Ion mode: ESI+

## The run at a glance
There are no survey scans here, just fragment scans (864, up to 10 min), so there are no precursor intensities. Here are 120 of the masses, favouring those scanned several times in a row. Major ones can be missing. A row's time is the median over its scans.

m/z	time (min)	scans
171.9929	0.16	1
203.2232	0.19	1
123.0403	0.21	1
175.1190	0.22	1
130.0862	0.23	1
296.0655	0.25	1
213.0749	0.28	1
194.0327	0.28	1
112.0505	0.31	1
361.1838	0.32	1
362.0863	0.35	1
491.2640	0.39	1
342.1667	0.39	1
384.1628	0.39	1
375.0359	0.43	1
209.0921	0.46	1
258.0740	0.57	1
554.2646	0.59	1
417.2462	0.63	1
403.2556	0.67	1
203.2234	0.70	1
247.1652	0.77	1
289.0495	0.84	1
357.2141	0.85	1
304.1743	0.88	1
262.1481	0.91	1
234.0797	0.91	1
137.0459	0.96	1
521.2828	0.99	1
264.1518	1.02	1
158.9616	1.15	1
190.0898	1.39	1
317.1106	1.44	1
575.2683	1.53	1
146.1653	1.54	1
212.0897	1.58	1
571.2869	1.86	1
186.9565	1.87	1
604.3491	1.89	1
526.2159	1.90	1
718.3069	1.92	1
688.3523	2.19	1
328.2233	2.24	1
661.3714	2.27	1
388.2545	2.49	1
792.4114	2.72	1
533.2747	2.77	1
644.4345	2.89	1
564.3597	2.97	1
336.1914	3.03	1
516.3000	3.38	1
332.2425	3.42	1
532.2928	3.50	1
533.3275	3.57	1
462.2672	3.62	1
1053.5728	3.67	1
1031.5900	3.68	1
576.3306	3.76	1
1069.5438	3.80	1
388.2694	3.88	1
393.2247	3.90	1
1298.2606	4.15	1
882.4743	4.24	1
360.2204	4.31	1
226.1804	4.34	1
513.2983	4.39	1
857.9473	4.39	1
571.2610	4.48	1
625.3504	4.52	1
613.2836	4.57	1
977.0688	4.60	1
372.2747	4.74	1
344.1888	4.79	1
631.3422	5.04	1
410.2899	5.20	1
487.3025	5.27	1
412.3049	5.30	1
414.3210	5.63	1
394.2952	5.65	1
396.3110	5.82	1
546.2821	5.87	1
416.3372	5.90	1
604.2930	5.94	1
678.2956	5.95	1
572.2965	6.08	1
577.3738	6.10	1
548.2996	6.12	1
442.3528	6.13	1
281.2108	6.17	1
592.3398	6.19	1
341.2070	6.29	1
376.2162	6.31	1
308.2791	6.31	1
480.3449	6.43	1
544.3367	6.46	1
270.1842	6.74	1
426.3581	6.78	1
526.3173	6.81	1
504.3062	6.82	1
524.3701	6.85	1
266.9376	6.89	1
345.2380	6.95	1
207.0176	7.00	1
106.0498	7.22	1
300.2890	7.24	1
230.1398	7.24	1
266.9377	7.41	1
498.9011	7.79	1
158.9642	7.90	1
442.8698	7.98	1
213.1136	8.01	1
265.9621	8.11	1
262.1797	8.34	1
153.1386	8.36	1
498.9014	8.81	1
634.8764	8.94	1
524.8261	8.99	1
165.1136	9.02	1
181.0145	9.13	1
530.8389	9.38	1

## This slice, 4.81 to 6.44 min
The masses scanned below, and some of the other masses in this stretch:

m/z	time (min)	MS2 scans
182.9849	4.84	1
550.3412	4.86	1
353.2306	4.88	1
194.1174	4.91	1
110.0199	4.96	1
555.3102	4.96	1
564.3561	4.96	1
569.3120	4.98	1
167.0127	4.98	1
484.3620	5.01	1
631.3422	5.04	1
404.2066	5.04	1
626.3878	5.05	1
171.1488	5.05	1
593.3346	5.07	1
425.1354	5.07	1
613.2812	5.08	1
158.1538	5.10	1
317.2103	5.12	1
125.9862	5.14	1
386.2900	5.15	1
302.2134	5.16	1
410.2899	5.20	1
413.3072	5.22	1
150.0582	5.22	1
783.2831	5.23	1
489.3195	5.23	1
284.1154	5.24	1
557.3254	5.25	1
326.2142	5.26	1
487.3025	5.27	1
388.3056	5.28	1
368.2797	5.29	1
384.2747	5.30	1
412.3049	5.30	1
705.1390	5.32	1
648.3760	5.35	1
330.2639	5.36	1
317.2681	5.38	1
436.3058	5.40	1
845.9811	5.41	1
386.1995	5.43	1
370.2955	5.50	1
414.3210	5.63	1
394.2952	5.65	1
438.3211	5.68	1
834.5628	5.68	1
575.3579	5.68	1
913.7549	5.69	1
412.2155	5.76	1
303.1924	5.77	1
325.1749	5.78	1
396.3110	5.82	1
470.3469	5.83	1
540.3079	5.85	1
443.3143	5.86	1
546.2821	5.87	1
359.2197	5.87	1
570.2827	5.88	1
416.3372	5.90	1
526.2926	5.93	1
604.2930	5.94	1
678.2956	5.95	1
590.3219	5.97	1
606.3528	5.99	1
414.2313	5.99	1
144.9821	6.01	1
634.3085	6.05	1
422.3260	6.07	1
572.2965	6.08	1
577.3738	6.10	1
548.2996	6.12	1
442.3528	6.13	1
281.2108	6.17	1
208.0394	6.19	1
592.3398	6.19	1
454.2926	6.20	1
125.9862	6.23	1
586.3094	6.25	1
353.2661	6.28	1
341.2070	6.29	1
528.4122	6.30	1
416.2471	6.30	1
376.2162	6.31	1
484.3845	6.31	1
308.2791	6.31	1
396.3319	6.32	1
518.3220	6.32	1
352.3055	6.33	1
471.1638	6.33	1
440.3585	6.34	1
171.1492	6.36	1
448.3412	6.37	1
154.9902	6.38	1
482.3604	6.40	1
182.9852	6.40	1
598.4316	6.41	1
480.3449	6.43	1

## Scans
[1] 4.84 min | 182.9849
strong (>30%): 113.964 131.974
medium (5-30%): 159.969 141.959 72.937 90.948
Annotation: Reads as inorganic or metal-containing ion.

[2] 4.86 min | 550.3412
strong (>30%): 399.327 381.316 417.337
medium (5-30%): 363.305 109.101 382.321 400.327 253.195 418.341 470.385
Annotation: C27H52NO8S+; most likely C27H48O8S as [M+NH4]+. No structure assigned.

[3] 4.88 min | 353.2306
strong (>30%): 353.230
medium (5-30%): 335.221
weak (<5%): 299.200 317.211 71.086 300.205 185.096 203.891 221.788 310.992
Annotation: Tentative composition C18H34NaO5+. A better scan would help confirm this.
Assigned peaks: 71.086 C5H11+ | 335.221 C18H32NaO4+ | 353.230 C18H34NaO5+ (precursor)

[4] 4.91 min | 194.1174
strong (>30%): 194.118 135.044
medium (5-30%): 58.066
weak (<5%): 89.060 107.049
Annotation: [M]+ of C11H16NO2; best candidate, uncertain: (4-carboxyphenyl)methyl-trimethylazanium, C[N+](C)(C)Cc1ccc(C(=O)O)cc1.
Possible structures for C11H16NO2 [M]+ (probability): (4-carboxyphenyl)methyl-trimethylazanium, C[N+](C)(C)Cc1ccc(C(=O)O)cc1 58% | (3-carboxyphenyl)methyl-trimethylazanium, C[N+](C)(C)Cc1cccc(C(=O)O)c1 6% | other 36%
Assigned peaks: 58.066 C3H8N+ | 107.049 C7H7O+ | 135.044 C8H7O2+ | 194.118 C11H16NO2+ (precursor)

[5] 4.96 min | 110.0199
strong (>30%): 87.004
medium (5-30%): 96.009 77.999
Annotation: Reads as inorganic or metal-containing ion. A better scan would help confirm this.

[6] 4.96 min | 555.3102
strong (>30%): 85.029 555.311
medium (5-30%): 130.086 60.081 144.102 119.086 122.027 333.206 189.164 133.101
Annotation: Low-mass fragments fit 144.102 C7H14NO2+, 133.101 C10H13+, 130.086 C6H12NO2+, 119.086 C9H11+, 85.029 C4H5O2+, 60.081 C3H10N+. Commonly read as 85.029 (the acylcarnitine marker), though other structures fit. Formula candidates: C28H47N2O7S+, score 0.49.

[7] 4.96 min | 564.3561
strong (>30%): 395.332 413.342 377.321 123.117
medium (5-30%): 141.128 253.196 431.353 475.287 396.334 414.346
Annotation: C28H54NO8S+; most likely C28H50O8S as [M+NH4]+. No structure assigned.

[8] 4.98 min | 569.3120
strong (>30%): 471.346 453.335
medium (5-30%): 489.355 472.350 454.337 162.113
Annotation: Comes out with scan 7, and together they fit one molecule, C28H50O8S, as [M+NH4]+ there and [M+Na]+ here. So this ion is probably C28H50NaO8S+.

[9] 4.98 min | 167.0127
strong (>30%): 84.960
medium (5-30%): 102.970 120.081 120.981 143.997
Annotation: Probably not a sample metabolite as such: calcium adduct ion, CaC5H7N2O2+.

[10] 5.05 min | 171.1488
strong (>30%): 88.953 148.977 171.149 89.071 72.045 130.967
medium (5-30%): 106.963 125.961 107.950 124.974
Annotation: C9H19N2O+; most likely C9H18N2O as [M+H]+. No structure assigned. Much of the strong signal is not assigned to this ion.

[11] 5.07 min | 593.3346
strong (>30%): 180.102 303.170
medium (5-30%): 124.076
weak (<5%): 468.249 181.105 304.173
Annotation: [M+H]+ of C33H44N4O6, probably Urobilinogen, CCC1=C(C)C(Cc2[nH]c(Cc3[nH]c(CC4NC(=O)C(C)=C4CC)c(C)c3CCC(=O)O)c(CCC(=O)O)c2C)NC1=O. Class: Tetrapyrroles and derivatives.
Possible structures for C33H44N4O6 [M+H]+ (probability): Urobilinogen, CCC1=C(C)C(Cc2[nH]c(Cc3[nH]c(CC4NC(=O)C(C)=C4CC)c(C)c3CCC(=O)O)c(CCC(=O)O)c2C)NC1=O 70% | CCC1=C(C)C(Cc2[nH]c(Cc3[nH]c(CC4NC(=O)C(CC)=C4C)c(C)c3CCC(=O)O)c(CCC(=O)O)c2C)NC1=O 6% | other 24%
Assigned peaks: 124.076 C7H10NO+ | 180.102 C10H14NO2+ | 303.170 C17H23N2O3+ | 468.249 C26H34N3O5+

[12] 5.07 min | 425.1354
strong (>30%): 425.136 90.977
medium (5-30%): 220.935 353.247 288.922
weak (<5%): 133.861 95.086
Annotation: Tentative composition C22H26KO6+. Another ion of the same compound would help confirm this.

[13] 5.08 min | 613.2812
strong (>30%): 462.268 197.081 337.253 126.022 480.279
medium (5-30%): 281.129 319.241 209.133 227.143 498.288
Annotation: Composition C26H49N2O10S2+; not identified further. Class: Steroids and steroid derivatives.
Assigned peaks: 126.022 C2H8NO3S+ | 197.081 C10H13O4+ | 227.143 C16H19O+ | 281.129 C17H17N2O2+

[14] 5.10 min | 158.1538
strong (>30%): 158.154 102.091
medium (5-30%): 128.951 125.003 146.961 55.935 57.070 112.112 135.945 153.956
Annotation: C9H20NO+; most likely C9H19NO as [M+H]+. No structure assigned.

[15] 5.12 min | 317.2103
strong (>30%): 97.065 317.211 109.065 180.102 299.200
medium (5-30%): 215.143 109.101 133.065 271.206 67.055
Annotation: Composition C20H29O3+; not identified further.
Assigned peaks: 67.055 C5H7+ | 97.065 C6H9O+ | 109.065 C7H9O+ | 109.101 C8H13+ | 133.065 C9H9O+ | 215.143 C15H19O+ | 271.206 C19H27O+ | 299.200 C20H27O2+ | 317.211 C20H29O3+ (precursor)

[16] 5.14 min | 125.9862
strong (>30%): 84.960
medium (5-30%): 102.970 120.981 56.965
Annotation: Probably not a sample metabolite as such: calcium adduct ion, CaC3H4NO2+.

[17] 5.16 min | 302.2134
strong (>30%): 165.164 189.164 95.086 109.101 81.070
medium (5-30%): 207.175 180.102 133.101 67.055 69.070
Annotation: Tentative composition C16H32NO2S+.
Assigned peaks: 67.055 C5H7+ | 69.070 C5H9+ | 81.070 C6H9+ | 95.086 C7H11+ | 109.101 C8H13+ | 133.101 C10H13+ | 165.164 C12H21+ | 189.164 C14H21+ | 207.175 C14H23O+

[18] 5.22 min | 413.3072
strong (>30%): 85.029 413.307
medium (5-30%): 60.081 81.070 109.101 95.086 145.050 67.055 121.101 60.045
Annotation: Composition C27H41O3+; not identified further. Class: Steroids and steroid derivatives. A better scan would help confirm this.
Possible structures (probability): Calcipotriol, C=C1C(=CC=C2CCCC3(C)C2CCC3C(C)C=CC(O)C2CC2)CC(O)CC1O as [M+H]+ 16% | C=C1C(=CC=C2CCCC3(C)C2CCC3C(C)CC#CC(C)(C)O)CC(O)CC1O as [M+H]+ 5% | CC(C=CCC(C)C1CCC2C3C(O)CC4CC(O)CCC4(C)C3CC(O)C12C)C(=O)O as [M+H-2H2O]+ 4% | other 75%
Assigned peaks: 67.055 C5H7+ | 81.070 C6H9+ | 85.029 C4H5O2+ | 95.086 C7H11+ | 109.101 C8H13+ | 121.101 C9H13+ | 413.307 C27H41O3+ (precursor)

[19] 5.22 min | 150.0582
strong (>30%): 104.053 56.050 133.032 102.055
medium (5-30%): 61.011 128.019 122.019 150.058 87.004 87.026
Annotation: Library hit: Methionine; C5H11NO2S; [M+H]+; CSCCC(N)C(=O)O. (Organic acids and derivatives / Carboxylic acids and derivatives).
Assigned peaks: 56.050 C3H6N+ | 61.011 C2H5S+ | 87.026 C4H7S+ | 102.055 C4H8NO2+ | 104.053 C4H10NS+ | 133.032 C5H9O2S+ | 150.058 C5H12NO2S+ (precursor)

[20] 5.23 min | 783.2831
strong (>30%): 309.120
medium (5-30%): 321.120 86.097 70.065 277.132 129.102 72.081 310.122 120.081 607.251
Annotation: Tentative composition C39H44N4NaO12+.
Possible structures for C39H44N4O12 [M+Na]+ (probability): Bilirubin glucuronide, C=CC1=C(C)C(=Cc2[nH]c(Cc3[nH]c(C=C4NC(=O)C(C)=C4C=C)c(C)c3CCC(=O)O)c(CCC(=O)OC3OC(C(=O)O)C(O)C(O)C3O)c2C)NC1=O 24% | mono(glucosyluronic acid)bilirubin, C=CC1=C(C)C(=Cc2[nH]c(Cc3[nH]c(C=C4NC(=O)C(C)=C4C=C)c(C)c3CCC(=O)OC3OC(C(=O)O)C(O)C(O)C3O)c(CCC(=O)O)c2C)NC1=O 20% | other 56%
Assigned peaks: 70.065 C4H8N+ | 72.081 C4H10N+ | 86.097 C5H12N+ | 120.081 C8H10N+ | 129.102 C6H13N2O+ | 277.132 C16H18N2NaO+

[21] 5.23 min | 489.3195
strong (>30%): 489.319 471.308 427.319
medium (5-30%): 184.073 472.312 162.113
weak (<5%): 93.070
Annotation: C27H46NaO6+; most likely C27H46O6 as [M+Na]+. No structure assigned. Class: Steroids and steroid derivatives.
Possible structures for C27H46O6 [M+Na]+ (probability): CC(CCC(O)C(C)C(=O)O)C1CCC2C3C(O)CC4CC(O)CCC4(C)C3CC(O)C12C 7% | CC(CCCC(C)(O)C(=O)O)C1CCC2C3C(O)CC4CC(O)CCC4(C)C3CC(O)C12C 5% | other 88%
Assigned peaks: 93.070 C7H9+ | 427.319 C26H44NaO3+ | 471.308 C27H44NaO5+ | 489.319 C27H46NaO6+ (precursor)

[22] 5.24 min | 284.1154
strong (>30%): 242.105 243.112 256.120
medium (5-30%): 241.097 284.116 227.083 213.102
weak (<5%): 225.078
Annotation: Neutral losses: CO to 256.120, C2H2O to 242.105.

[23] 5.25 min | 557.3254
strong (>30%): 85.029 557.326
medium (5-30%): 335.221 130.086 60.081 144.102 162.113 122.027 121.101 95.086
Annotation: Low-mass fragments fit 162.113 C7H16NO3+, 144.102 C7H14NO2+, 130.086 C6H12NO2+, 121.101 C9H13+, 95.086 C7H11+, 85.029 C4H5O2+, 60.081 C3H10N+. Commonly read as 85.029 (the acylcarnitine marker), though other structures fit. Formula candidates: C28H49N2O7S+, score 0.19.

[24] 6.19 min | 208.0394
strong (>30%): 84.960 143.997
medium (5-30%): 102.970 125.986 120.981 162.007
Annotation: Probably not a sample metabolite as such: calcium adduct ion, CaC7H10N3O2+.

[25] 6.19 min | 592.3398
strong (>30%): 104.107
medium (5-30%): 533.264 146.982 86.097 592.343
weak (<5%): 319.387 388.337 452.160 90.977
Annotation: Tentatively the lipid LPC 22:5 (C30H52NO7P, [M+Na]+).
Assigned peaks: 86.097 C5H12N+ | 104.107 C5H14NO+ | 146.982 C2H5NaO4P+ | 533.264 C27H43NaO7P+ | 592.343 C30H52NNaO7P+ (precursor)

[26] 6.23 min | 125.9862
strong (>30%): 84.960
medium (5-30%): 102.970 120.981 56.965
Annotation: Probably not a sample metabolite as such: calcium adduct ion, CaC3H4NO2+.

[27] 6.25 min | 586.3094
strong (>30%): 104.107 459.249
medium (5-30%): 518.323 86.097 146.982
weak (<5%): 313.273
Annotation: Low-mass fragments fit 104.107 C5H14NO+, 86.097 C5H12N+. Commonly read as 104.107 (choline), though other structures fit.

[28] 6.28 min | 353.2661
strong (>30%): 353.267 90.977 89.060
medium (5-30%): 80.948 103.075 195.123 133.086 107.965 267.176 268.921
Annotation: Composition C19H38NaO4+; not identified further. Another ion of the same compound would help confirm this.

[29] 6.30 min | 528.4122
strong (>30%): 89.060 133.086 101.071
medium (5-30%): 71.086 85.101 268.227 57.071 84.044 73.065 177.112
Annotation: [M+NH4]+ of C26H54O9; a weak lead is CCCCCCCCCCOCCOCCOCCOCCOCCOCCOCCOCCO or something close to it. Class: Organooxygen compounds. A better scan would help confirm this.
Assigned peaks: 57.071 C4H9+ | 71.086 C5H11+ | 73.065 C4H9O+ | 85.101 C6H13+ | 89.060 C4H9O2+ | 133.086 C6H13O3+ | 177.112 C8H17O4+ | 268.227 C16H30NO2+

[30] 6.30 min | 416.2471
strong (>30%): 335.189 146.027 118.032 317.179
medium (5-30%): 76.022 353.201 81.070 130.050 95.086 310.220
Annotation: Formula candidates: C21H38NO5S+, score 0.77. The first would be C21H37NO5S as [M+H]+. Assuming C21H38NO5S+: peaks explained: 335.189 C16H31O5S+, 317.179 C16H29O4S+, 310.220 C18H32NOS+, 146.027 C5H8NO2S+, 130.050 C5H8NO3+, 118.032 C4H8NOS+, 95.086 C7H11+, 81.070 C6H9+, 76.022 C2H6NS+.

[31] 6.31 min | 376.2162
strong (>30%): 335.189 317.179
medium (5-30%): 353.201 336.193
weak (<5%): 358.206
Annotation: Unknown.

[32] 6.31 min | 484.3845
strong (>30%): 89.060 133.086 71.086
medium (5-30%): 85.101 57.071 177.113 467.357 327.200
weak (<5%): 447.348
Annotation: [M+NH4]+ of C24H50O8; a weak lead is CCCCCCCCCCOCCOCCOCCOCCOCCOCCOCCO or something close to it. Class: Organooxygen compounds.
Assigned peaks: 57.071 C4H9+ | 71.086 C5H11+ | 85.101 C6H13+ | 89.060 C4H9O2+ | 133.086 C6H13O3+ | 177.113 C8H17O4+ | 327.200 C14H31O8+ | 467.357 C24H51O8+

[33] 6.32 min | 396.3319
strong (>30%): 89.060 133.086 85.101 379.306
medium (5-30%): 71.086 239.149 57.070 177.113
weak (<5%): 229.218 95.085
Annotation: [M+NH4]+ of C20H42O6; a weak lead is 2-[2-[2-[2-(2-decoxyethoxy)ethoxy]ethoxy]ethoxy]ethanol, CCCCCCCCCCOCCOCCOCCOCCOCCO or something close to it. Class: Organooxygen compounds.
Assigned peaks: 57.070 C4H9+ | 71.086 C5H11+ | 85.101 C6H13+ | 89.060 C4H9O2+ | 95.085 C7H11+ | 133.086 C6H13O3+ | 177.113 C8H17O4+ | 239.149 C10H23O6+ | 379.306 C20H43O6+

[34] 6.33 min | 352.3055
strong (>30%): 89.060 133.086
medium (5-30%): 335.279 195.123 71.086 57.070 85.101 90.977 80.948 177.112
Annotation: [M+NH4]+ of C18H38O5; a weak lead is 2-[2-[2-(2-decoxyethoxy)ethoxy]ethoxy]ethanol, CCCCCCCCCCOCCOCCOCCOCCO or something close to it. Class: Organooxygen compounds.
Assigned peaks: 57.070 C4H9+ | 71.086 C5H11+ | 85.101 C6H13+ | 195.123 C8H19O5+ | 335.279 C18H39O5+

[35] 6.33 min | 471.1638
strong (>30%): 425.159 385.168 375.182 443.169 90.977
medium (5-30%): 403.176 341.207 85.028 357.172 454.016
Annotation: Neutral losses: CO to 443.169, CH2O2 to 425.159. Low-mass fragments fit 85.028 C4H5O2+.

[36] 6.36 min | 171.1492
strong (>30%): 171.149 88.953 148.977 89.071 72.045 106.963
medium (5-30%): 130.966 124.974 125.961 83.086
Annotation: C9H19N2O+; most likely C9H18N2O as [M+H]+. No structure assigned. Much of the strong signal is not assigned to this ion.

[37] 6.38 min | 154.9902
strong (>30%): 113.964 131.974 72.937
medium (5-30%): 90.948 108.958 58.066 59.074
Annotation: Reads as inorganic or metal-containing ion.

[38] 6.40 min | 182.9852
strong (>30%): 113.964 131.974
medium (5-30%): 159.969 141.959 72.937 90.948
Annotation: Reads as inorganic or metal-containing ion.

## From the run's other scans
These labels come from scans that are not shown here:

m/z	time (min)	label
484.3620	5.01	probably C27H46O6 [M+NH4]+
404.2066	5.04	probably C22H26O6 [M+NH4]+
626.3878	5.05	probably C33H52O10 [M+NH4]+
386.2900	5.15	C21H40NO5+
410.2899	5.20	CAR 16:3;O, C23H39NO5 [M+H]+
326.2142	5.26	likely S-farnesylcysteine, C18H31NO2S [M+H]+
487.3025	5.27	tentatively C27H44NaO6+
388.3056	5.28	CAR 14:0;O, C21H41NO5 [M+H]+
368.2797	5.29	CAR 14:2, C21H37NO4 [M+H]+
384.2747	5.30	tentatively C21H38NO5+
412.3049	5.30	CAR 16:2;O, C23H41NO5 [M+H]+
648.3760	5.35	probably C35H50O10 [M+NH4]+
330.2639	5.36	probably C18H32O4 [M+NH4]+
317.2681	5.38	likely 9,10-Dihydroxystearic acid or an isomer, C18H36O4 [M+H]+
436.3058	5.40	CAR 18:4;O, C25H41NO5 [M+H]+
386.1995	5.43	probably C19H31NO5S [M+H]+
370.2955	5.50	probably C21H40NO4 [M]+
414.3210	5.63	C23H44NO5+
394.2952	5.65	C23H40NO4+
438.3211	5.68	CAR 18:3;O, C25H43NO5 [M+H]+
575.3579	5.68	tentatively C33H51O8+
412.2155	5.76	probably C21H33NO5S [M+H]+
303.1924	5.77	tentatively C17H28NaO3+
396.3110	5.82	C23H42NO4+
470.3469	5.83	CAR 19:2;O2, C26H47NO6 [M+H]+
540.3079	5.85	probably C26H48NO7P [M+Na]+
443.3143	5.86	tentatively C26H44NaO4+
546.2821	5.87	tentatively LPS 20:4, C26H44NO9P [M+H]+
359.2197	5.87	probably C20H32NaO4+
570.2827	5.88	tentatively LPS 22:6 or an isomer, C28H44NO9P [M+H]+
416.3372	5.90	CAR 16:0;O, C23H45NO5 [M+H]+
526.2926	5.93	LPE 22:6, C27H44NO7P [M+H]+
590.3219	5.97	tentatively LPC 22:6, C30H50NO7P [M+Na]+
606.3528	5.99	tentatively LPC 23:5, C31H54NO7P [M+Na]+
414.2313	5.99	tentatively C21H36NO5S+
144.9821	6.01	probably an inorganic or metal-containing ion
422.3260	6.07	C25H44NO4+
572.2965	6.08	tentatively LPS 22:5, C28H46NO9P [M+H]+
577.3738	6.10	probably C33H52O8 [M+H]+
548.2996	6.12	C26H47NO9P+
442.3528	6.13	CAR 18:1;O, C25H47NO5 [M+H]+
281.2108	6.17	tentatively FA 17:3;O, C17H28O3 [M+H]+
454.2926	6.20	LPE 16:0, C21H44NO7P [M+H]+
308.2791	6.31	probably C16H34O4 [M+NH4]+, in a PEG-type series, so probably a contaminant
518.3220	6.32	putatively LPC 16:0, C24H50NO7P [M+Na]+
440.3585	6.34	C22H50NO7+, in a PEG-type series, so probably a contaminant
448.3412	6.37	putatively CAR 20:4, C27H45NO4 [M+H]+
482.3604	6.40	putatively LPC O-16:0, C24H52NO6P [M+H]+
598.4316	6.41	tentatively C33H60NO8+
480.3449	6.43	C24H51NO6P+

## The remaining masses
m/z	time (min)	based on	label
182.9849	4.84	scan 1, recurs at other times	probably an inorganic or metal-containing ion (perhaps background, or a peak's tail)
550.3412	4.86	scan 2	probably C27H48O8S [M+NH4]+
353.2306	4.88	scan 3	tentatively C18H34NaO5+
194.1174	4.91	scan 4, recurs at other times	tentatively (4-carboxyphenyl)methyl-trimethylazanium, C11H16NO2 [M]+, usually a lab contaminant (perhaps background, or a peak's tail)
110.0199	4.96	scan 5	probably an inorganic or metal-containing ion
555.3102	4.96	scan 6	unlabelled
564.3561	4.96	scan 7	probably C28H50O8S [M+NH4]+
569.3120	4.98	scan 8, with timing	probably [M+Na]+ of the molecule that gives 564.3561 (C28H50O8S)
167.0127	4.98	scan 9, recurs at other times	probably a calcium adduct ion (perhaps background, or a peak's tail)
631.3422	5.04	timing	probably [M+Na]+ of the molecule that gives 626.3878 (C33H52O10)
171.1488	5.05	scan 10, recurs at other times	probably C9H18N2O [M+H]+ (the spectrum may be mixed) (perhaps background, or a peak's tail)
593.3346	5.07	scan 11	likely Urobilinogen, C33H44N4O6 [M+H]+
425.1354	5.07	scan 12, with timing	probably [M+K]+ of the molecule that gives 404.2066 (C22H26O6)
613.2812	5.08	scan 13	C26H49N2O10S2+
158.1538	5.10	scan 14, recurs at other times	probably C9H19NO [M+H]+ (perhaps background, or a peak's tail)
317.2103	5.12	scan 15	C20H29O3+
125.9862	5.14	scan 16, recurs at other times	probably a calcium adduct ion (perhaps background, or a peak's tail)
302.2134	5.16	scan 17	tentatively C16H32NO2S+
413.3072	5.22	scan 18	probably C27H41O3+
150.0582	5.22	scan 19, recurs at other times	putatively Methionine, C5H11NO2S [M+H]+ (perhaps background, or a peak's tail)
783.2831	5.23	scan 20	tentatively C39H44N4NaO12+
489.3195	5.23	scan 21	probably C27H46O6 [M+Na]+
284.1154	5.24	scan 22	unlabelled
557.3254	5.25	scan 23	unlabelled
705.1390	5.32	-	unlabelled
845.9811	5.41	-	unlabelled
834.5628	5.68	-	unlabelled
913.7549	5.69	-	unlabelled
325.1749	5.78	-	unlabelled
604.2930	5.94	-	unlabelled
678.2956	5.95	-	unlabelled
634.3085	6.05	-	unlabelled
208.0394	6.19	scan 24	probably a calcium adduct ion
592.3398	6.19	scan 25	tentatively LPC 22:5, C30H52NO7P [M+Na]+
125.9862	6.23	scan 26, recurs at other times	probably a calcium adduct ion (perhaps background, or a peak's tail)
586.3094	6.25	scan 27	unlabelled
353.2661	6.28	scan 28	probably C19H38NaO4+
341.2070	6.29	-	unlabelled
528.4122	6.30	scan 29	tentatively CCCCCCCCCCOCCOCCOCCOCCOCCOCCOCCOCCO or an isomer, C26H54O9 [M+NH4]+, usually a lab contaminant
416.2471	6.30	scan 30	unlabelled
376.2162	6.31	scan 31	unlabelled
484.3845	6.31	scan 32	tentatively CCCCCCCCCCOCCOCCOCCOCCOCCOCCOCCO or an isomer, C24H50O8 [M+NH4]+, usually a lab contaminant
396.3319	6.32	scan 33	tentatively 2-[2-[2-[2-(2-decoxyethoxy)ethoxy]ethoxy]ethoxy]ethanol or an isomer, C20H42O6 [M+NH4]+, usually a lab contaminant
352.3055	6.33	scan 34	tentatively 2-[2-[2-(2-decoxyethoxy)ethoxy]ethoxy]ethanol or an isomer, C18H38O5 [M+NH4]+, usually a lab contaminant
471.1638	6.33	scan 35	unlabelled
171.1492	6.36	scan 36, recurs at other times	probably C9H18N2O [M+H]+ (the spectrum may be mixed) (perhaps background, or a peak's tail)
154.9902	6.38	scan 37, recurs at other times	probably an inorganic or metal-containing ion (perhaps background, or a peak's tail)
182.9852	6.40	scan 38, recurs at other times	probably an inorganic or metal-containing ion (perhaps background, or a peak's tail)

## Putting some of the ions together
- At 4.96 min, 2 masses probably come from one molecule, C28H50O8S: 564.3561 [M+NH4]+ and 569.3120 [M+Na]+.
- At 5.04 min, 2 masses probably come from one molecule, C22H26O6: 404.2066 [M+NH4]+ and 425.1354 [M+K]+.
- At 5.05 min, 2 masses probably come from one molecule, C33H52O10: 626.3878 [M+NH4]+ and 631.3422 [M+Na]+.